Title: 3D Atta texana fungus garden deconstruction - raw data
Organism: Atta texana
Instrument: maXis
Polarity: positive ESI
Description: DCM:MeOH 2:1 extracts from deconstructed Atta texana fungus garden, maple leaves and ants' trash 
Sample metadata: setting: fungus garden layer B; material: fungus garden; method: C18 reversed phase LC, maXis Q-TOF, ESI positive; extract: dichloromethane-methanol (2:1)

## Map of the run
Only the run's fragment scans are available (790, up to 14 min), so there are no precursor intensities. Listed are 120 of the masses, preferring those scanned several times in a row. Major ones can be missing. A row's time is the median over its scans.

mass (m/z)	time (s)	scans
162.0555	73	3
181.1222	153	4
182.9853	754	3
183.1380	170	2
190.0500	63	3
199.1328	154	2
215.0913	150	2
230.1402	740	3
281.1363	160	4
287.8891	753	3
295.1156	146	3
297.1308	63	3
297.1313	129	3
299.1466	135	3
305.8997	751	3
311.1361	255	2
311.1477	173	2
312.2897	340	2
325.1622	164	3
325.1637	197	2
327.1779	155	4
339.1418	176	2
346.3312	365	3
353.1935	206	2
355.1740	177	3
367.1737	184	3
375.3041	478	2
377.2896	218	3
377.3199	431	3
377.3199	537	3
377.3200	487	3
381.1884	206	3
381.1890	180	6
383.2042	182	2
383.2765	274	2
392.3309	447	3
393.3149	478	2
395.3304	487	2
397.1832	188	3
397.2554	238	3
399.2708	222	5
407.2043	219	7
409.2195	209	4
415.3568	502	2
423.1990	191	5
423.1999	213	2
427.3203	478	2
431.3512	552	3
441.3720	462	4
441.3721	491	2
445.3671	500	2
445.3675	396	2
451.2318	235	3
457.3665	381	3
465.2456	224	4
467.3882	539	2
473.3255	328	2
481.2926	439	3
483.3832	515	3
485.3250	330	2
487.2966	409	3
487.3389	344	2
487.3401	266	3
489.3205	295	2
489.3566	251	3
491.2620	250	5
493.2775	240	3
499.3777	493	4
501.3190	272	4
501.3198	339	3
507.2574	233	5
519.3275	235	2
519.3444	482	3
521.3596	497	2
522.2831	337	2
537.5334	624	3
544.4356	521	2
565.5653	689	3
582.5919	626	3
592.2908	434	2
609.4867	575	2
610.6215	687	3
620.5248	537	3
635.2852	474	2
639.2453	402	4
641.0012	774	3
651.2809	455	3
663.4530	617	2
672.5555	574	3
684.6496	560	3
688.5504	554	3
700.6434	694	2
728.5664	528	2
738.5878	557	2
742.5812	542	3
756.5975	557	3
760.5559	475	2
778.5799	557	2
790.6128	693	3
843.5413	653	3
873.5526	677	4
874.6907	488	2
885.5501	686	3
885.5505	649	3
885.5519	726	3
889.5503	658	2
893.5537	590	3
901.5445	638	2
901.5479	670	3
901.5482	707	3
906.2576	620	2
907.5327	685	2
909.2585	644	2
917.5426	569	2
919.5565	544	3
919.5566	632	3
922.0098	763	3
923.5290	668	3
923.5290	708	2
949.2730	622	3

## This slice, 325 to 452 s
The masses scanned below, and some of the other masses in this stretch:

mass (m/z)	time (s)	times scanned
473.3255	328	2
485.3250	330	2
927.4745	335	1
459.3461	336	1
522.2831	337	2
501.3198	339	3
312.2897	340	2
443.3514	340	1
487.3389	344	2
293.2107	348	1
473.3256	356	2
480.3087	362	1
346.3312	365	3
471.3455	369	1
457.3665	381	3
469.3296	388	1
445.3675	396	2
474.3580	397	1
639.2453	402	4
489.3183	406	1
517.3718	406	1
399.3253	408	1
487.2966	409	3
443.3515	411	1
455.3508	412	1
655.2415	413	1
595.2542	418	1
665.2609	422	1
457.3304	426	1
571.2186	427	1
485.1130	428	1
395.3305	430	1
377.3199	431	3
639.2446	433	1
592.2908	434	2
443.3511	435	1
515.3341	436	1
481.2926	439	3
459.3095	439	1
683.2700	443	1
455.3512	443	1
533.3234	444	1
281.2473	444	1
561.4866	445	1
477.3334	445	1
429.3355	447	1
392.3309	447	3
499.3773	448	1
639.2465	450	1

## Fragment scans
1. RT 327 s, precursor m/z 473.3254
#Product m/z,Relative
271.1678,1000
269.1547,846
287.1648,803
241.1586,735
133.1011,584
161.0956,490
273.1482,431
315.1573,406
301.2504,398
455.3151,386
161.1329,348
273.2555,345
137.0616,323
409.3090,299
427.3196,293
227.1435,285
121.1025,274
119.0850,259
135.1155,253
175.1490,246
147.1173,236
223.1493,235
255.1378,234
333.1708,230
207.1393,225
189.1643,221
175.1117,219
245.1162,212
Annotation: Ion formula C29H45O5+; adduct and structure open. (p = 0.99).
Annotated peaks: 455.3151: C29H43O4+; 427.3196: C28H43O3+; 409.3090: C28H41O2+; 333.1708: C19H25O5+; 315.1573: C19H23O4+; 287.1648: C18H23O3+; 273.1482: C17H21O3+; 271.1678: C18H23O2+; 269.1547: C18H21O2+; 255.1378: C17H19O2+; 245.1162: C15H17O3+; 241.1586: C17H21O+; 227.1435: C16H19O+; 189.1643: C14H21+; 175.1117: C12H15O+; 161.1329: C12H17+; 161.0956: C11H13O+; 147.1173: C11H15+; 133.1011: C10H13+; 119.0850: C9H11+

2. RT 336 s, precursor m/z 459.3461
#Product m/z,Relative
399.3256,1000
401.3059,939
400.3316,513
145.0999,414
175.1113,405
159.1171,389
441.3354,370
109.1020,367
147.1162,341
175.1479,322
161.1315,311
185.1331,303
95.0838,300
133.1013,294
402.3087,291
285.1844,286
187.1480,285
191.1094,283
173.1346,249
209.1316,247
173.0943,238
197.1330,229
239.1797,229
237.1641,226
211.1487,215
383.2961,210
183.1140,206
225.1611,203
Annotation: Ion formula C29H47O4+; adduct and structure open. (p = 0.97).
Annotated peaks: 441.3354: C29H45O3+; 401.3059: C26H41O3+; 400.3316: C27H44O2+•; 399.3256: C27H43O2+; 383.2961: C26H39O2+; 285.1844: C19H25O2+; 239.1797: C18H23+; 237.1641: C18H21+; 211.1487: C16H19+; 209.1316: C16H17+; 197.1330: C15H17+; 187.1480: C14H19+; 185.1331: C14H17+; 175.1479: C13H19+; 175.1113: C12H15O+; 161.1315: C12H17+; 159.1171: C12H15+; 147.1162: C11H15+; 133.1013: C10H13+; 109.1020: C8H13+

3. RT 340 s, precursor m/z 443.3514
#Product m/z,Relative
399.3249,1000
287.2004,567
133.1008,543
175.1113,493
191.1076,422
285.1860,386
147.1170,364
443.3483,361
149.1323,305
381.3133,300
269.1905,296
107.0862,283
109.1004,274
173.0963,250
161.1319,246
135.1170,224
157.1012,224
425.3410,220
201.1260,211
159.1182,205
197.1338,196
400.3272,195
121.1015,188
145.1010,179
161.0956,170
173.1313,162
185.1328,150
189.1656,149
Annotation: Ion formula C29H47O3+; adduct and structure open. (p = 1.00). Likely class: Steroids and steroid derivatives.
Annotated peaks: 443.3483: C29H47O3+ (precursor); 425.3410: C29H45O2+; 399.3249: C27H43O2+; 381.3133: C27H41O+; 287.2004: C19H27O2+; 285.1860: C19H25O2+; 269.1905: C19H25O+; 185.1328: C14H17+; 175.1113: C12H15O+; 173.0963: C12H13O+; 161.1319: C12H17+; 161.0956: C11H13O+; 157.1012: C12H13+; 149.1323: C11H17+; 147.1170: C11H15+; 145.1010: C11H13+; 135.1170: C10H15+; 133.1008: C10H13+; 121.1015: C9H13+; 109.1004: C8H13+; 107.0862: C8H11+

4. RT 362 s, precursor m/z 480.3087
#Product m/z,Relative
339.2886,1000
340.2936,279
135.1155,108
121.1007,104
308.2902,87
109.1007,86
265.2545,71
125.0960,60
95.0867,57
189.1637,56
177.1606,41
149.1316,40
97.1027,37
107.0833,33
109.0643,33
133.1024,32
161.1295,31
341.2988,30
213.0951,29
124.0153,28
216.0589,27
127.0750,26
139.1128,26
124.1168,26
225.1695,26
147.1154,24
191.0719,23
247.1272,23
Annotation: lysophosphatidylethanolamine; LPE 18:1; C23H46NO7P; [M+H]+.
Annotated peaks: 339.2886: C21H39O3+; 189.1637: C14H21+; 149.1316: C11H17+; 125.0960: C8H13O+; 121.1007: C9H13+; 109.1007: C8H13+

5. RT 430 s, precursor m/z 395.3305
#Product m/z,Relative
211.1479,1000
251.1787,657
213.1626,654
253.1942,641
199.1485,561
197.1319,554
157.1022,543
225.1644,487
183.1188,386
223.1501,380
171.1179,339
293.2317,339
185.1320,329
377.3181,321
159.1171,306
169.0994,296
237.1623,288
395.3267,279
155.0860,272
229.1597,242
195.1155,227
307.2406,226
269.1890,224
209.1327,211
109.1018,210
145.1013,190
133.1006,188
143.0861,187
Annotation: Ion formula C28H43O+; adduct and structure open. (p = 1.00). Likely class: Steroids and steroid derivatives.
Annotated peaks: 395.3267: C28H43O+ (precursor); 377.3181: C28H41+; 307.2406: C23H31+; 269.1890: C19H25O+; 253.1942: C19H25+; 251.1787: C19H23+; 229.1597: C16H21O+; 225.1644: C17H21+; 213.1626: C16H21+; 211.1479: C16H19+; 209.1327: C16H17+; 199.1485: C15H19+; 197.1319: C15H17+; 185.1320: C14H17+; 159.1171: C12H15+; 155.0860: C12H11+; 145.1013: C11H13+; 143.0861: C11H11+; 133.1006: C10H13+; 109.1018: C8H13+
Chance of each structure: Cerevisterol, CC(C)C(C)C=CC(C)C1CCC2C3=CC(O)C4(O)CC(O)CCC4(C)C3CCC21C as [M+H-2H2O]+ (16%); ergosta-5,7,22,24(28)-tetraen-3beta-ol, C=C(C=CC(C)C1CCC2C3=CC=C4CC(O)CCC4(C)C3CCC21C)C(C)C as [M+H]+ (14%); 2beta,3beta,12alpha-trihydroxyergosta-7,22-diene, CC(C)C(C)C=CC(C)C1CCC2C3=CCC4CC(O)C(O)CC4(C)C3CC(O)C21C as [M+H-2H2O]+ (6%); something else (64%)

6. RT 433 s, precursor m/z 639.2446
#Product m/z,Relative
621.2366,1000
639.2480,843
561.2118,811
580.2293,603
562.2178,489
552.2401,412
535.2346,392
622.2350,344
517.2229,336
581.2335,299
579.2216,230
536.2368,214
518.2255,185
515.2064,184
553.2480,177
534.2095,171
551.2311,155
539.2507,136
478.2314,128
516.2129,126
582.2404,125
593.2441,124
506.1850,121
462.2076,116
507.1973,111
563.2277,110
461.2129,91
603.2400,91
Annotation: C35H35N4O8+; most likely C35H34N4O8 as [M+H]+. No structure assigned. (p = 0.91). Likely class: Tetrapyrroles and derivatives.
Annotated peaks: 639.2480: C35H35N4O8+ (precursor); 621.2366: C35H33N4O7+; 580.2293: C33H32N4O6+•; 579.2216: C33H31N4O6+; 563.2277: C33H31N4O5+; 562.2178: C30H32N3O8+; 561.2118: C33H29N4O5+; 553.2480: C34H35NO6+•; 552.2401: C34H34NO6+; 551.2311: C32H31N4O5+; 539.2507: C33H35N2O5+; 534.2095: C30H32NO8+; 518.2255: C29H32N3O6+; 516.2129: C29H30N3O6+; 507.1973: C27H29N3O7+•; 506.1850: C34H24N3O2+; 462.2076: C31H28NO3+; 461.2129: C32H29O3+

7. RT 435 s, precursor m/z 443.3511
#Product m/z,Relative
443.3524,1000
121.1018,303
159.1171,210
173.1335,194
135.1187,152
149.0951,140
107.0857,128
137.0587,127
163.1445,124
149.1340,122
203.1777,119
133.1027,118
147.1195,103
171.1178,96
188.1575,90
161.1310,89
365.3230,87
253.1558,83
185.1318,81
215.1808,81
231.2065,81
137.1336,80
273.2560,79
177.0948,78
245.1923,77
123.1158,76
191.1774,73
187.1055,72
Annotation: Ion formula C29H47O3+; adduct and structure open.

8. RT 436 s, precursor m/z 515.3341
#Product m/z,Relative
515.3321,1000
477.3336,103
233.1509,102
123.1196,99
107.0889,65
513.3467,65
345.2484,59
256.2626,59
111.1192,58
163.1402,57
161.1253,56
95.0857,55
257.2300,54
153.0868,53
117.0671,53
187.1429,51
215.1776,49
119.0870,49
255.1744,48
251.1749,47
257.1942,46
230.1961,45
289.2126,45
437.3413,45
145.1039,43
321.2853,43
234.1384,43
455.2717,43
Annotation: Tentative composition C29H48NaO6+. This scan alone may not settle the call.

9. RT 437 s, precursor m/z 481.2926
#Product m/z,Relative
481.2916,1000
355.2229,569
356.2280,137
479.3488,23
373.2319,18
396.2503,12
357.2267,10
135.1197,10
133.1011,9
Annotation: C28H42NaO5+; most likely C28H42O5 as [M+Na]+. No structure assigned. (p = 0.84). Likely class: Prenol lipids.
Annotated peaks: 481.2916: C28H42NaO5+ (precursor); 355.2229: C21H32NaO3+

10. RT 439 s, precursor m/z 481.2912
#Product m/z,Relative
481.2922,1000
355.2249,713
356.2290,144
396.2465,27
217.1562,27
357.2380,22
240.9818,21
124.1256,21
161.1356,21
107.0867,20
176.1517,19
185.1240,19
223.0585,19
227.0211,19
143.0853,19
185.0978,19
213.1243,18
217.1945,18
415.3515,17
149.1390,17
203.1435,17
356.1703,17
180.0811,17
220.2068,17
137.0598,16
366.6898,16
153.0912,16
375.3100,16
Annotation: C28H42NaO5+; most likely C28H42O5 as [M+Na]+. No structure assigned. (p = 0.78)

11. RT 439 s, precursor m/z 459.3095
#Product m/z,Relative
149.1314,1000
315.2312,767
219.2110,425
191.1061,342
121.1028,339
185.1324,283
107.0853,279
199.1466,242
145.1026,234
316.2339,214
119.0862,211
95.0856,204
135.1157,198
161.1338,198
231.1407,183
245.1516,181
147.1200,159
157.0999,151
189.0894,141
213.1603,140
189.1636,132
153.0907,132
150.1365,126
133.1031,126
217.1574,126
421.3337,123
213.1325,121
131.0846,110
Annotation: Appears at about the same time as scan 9, and together they fit one molecule, C28H42O5, as [M+Na]+ there and [M+H]+ here. The ion is then C28H43O5+.
Annotated peaks: 315.2312: C21H31O2+; 219.2110: C16H27+; 217.1574: C15H21O+; 191.1061: C12H15O2+; 189.1636: C14H21+; 185.1324: C14H17+; 153.0907: C9H13O2+; 149.1314: C11H17+; 131.0846: C10H11+; 119.0862: C9H11+; 107.0853: C8H11+; 95.0856: C7H11+

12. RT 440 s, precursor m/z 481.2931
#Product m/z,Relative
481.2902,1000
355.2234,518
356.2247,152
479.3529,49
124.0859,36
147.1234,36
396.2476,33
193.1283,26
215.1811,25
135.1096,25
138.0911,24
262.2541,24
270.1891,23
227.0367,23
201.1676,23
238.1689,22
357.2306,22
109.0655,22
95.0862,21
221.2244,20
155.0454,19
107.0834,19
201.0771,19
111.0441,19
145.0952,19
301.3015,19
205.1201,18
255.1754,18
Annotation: C28H42NaO5+; most likely C28H42O5 as [M+Na]+. No structure assigned. This scan alone may not settle the call. (p = 0.78).
Annotated peaks: 481.2902: C28H42NaO5+ (precursor); 355.2234: C21H32NaO3+; 109.0655: C7H9O+; 95.0862: C7H11+
Chance of each structure for C28H42O5 [M+Na]+: Chaxine B, CC(C)C(C)C=CC(C)C1CCC2C(=CC(=O)OC3(C)CCC(O)CC3=O)C(=O)CCC21C (29%); CC(C)C(C)C=CC(C)C1CCC2C(=CC(=O)OC3CCC(C)(O)C(=O)C3)C(=O)CCC21C (4%); something else (67%)

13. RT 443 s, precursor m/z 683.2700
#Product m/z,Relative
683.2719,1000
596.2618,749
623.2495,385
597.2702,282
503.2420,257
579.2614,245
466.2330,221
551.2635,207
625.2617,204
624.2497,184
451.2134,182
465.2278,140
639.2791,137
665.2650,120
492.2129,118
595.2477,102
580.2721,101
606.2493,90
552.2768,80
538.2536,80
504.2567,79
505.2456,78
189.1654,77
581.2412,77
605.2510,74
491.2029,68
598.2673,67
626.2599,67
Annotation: Losses from the precursor: CO2 to 639.2791, C2H4O2 to 623.2495, C3H2O3 to 597.2702.

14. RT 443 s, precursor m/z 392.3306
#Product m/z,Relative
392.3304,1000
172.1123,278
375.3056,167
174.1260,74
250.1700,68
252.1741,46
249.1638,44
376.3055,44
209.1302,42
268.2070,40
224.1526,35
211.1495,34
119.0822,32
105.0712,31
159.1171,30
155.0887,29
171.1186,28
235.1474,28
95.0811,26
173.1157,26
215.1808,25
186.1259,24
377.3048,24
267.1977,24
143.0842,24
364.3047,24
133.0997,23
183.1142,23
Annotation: Tentative composition C28H42N+. This ion alone may not settle the call. (p = 0.72).
Annotated peaks: 392.3304: C28H42N+ (precursor); 375.3056: C28H39+; 268.2070: C19H26N+; 252.1741: C18H22N+; 249.1638: C19H21+; 235.1474: C18H19+; 172.1123: C12H14N+; 159.1171: C12H15+

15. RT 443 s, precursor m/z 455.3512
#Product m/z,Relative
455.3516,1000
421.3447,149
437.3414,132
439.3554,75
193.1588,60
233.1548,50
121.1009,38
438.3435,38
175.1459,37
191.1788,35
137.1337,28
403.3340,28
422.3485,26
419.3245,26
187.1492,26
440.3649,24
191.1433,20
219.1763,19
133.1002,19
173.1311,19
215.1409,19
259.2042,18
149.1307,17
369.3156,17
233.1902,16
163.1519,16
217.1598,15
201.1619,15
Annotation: Ion formula C30H47O3+; adduct and structure open. This scan alone may not settle the call.

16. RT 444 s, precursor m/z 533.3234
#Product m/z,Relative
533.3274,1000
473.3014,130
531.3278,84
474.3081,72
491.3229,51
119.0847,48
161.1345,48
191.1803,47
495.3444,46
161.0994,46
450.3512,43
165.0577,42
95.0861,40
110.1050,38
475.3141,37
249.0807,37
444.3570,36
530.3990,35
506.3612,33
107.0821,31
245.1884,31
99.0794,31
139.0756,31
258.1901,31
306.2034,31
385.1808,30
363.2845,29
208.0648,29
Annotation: Losses from the precursor: C2H4O2 to 473.3014. Fragments with one fitting formula: 119.0847 C9H11+, 95.0861 C7H11+.

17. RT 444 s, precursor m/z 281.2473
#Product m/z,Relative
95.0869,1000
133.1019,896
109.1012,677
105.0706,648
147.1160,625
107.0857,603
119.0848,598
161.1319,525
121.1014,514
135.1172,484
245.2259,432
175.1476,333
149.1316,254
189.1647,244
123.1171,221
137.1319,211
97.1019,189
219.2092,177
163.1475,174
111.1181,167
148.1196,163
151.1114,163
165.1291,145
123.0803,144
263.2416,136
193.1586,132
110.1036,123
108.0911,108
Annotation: Ion formula C18H33O2+; adduct and structure open. This scan alone may not settle the call. (p = 0.97).
Annotated peaks: 245.2259: C18H29+; 193.1586: C13H21O+; 163.1475: C12H19+; 151.1114: C10H15O+; 149.1316: C11H17+; 147.1160: C11H15+; 137.1319: C10H17+; 135.1172: C10H15+; 133.1019: C10H13+; 123.1171: C9H15+; 123.0803: C8H11O+; 121.1014: C9H13+; 119.0848: C9H11+; 109.1012: C8H13+; 107.0857: C8H11+; 105.0706: C8H9+; 97.1019: C7H13+

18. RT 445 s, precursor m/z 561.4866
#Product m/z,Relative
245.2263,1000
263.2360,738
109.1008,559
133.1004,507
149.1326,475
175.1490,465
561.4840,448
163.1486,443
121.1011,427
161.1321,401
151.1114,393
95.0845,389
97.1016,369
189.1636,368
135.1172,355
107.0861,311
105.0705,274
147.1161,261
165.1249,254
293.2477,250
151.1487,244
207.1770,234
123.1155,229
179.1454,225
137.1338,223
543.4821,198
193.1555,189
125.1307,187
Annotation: Ion formula C36H65O4+; adduct and structure open. (p = 1.00).
Annotated peaks: 561.4840: C36H65O4+ (precursor); 293.2477: C19H33O2+; 263.2360: C18H31O+; 245.2263: C18H29+; 189.1636: C14H21+; 163.1486: C12H19+; 161.1321: C12H17+; 151.1487: C11H19+; 151.1114: C10H15O+; 149.1326: C11H17+; 147.1161: C11H15+; 135.1172: C10H15+; 133.1004: C10H13+; 121.1011: C9H13+; 109.1008: C8H13+; 107.0861: C8H11+; 105.0705: C8H9+; 97.1016: C7H13+; 95.0845: C7H11+

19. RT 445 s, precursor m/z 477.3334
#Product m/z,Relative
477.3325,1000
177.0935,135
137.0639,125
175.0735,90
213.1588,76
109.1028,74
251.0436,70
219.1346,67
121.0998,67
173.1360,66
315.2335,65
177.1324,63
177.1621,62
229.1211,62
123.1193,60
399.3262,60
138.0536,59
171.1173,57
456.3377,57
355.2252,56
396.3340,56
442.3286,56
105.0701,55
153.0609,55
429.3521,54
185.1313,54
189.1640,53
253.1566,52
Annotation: Tentative composition C30H46NaO3+. This scan alone may not settle the call.

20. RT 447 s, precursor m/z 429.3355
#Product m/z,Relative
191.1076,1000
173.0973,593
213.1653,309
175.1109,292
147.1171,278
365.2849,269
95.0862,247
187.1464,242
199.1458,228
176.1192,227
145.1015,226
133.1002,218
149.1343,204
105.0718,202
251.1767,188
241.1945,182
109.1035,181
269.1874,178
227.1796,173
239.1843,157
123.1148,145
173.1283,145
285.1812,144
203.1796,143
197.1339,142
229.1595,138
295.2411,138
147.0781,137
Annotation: Ion formula C28H45O3+; adduct and structure open. This scan alone may not settle the call.

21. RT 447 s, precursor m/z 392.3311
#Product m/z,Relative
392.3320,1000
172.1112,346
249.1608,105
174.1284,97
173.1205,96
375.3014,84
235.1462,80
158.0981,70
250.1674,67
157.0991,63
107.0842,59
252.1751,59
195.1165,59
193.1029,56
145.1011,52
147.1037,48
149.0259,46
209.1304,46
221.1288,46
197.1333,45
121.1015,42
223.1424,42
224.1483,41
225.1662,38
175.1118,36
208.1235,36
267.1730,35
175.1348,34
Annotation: Fragments with one fitting formula: 174.1284 C12H16N+, 172.1112 C12H14N+, 145.1011 C11H13+, 121.1015 C9H13+.

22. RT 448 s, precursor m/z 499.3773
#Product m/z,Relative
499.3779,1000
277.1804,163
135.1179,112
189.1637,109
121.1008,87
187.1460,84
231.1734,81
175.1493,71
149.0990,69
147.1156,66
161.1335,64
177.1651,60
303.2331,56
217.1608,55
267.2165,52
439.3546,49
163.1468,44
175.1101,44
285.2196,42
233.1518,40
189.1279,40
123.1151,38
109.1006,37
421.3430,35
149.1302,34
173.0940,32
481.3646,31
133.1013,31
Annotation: Tentative composition C32H51O4+.

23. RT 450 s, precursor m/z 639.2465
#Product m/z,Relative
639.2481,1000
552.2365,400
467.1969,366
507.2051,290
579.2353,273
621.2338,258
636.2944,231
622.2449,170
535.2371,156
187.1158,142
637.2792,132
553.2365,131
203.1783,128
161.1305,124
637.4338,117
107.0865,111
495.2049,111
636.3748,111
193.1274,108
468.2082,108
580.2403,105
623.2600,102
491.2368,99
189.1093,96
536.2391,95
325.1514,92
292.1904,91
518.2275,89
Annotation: Tentative composition C35H35N4O8+. This scan alone may not settle the call. (p = 0.79).
Annotated peaks: 639.2481: C35H35N4O8+ (precursor); 622.2449: C35H34N4O7+•; 621.2338: C35H33N4O7+; 579.2353: C34H33N3O6+•; 552.2365: C34H34NO6+; 535.2371: C34H33NO5+•; 518.2275: C29H32N3O6+; 507.2051: C32H29NO5+•; 467.1969: C29H27N2O4+; 325.1514: C14H21N4O5+; 292.1904: C17H26NO3+; 203.1783: C15H23+

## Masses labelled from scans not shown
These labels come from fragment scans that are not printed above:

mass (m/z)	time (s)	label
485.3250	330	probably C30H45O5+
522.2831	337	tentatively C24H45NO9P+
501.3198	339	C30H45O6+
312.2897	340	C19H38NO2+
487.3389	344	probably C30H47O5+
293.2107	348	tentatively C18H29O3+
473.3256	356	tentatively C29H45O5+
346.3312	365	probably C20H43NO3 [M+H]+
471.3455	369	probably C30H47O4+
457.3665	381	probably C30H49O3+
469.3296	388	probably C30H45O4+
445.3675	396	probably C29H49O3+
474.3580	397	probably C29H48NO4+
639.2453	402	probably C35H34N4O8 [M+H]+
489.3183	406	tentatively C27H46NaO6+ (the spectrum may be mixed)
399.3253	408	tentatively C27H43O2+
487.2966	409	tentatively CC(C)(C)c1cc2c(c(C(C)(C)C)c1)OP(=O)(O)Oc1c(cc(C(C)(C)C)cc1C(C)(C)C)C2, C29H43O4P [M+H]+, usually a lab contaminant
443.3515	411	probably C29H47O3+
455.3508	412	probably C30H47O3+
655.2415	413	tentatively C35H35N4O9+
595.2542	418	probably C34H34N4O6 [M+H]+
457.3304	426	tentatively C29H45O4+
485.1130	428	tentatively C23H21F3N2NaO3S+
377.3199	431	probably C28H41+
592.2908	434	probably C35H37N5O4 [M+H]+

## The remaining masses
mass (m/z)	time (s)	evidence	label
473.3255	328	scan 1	C29H45O5+
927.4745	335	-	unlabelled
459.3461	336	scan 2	C29H47O4+
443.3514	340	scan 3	C29H47O3+
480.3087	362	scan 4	LPE 18:1, C23H46NO7P [M+H]+
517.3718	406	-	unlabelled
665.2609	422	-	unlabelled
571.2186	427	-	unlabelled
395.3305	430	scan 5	C28H43O+
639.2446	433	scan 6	probably C35H34N4O8 [M+H]+
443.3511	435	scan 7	probably C29H47O3+
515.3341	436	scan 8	tentatively C29H48NaO6+
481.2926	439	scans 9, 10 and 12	probably C28H42O5 [M+Na]+
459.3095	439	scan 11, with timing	probably [M+H]+ of the molecule that gives 481.2926 (C28H42O5)
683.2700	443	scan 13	unlabelled
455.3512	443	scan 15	probably C30H47O3+
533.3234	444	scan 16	unlabelled
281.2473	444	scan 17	probably C18H33O2+
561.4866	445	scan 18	C36H65O4+
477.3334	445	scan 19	tentatively C30H46NaO3+
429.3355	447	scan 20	probably C28H45O3+
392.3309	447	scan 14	tentatively C28H42N+
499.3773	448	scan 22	tentatively C32H51O4+
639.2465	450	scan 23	tentatively C35H35N4O8+

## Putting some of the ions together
- At 439 s, 2 masses probably come from one molecule, C28H42O5: 481.2926 [M+Na]+ and 459.3095 [M+H]+.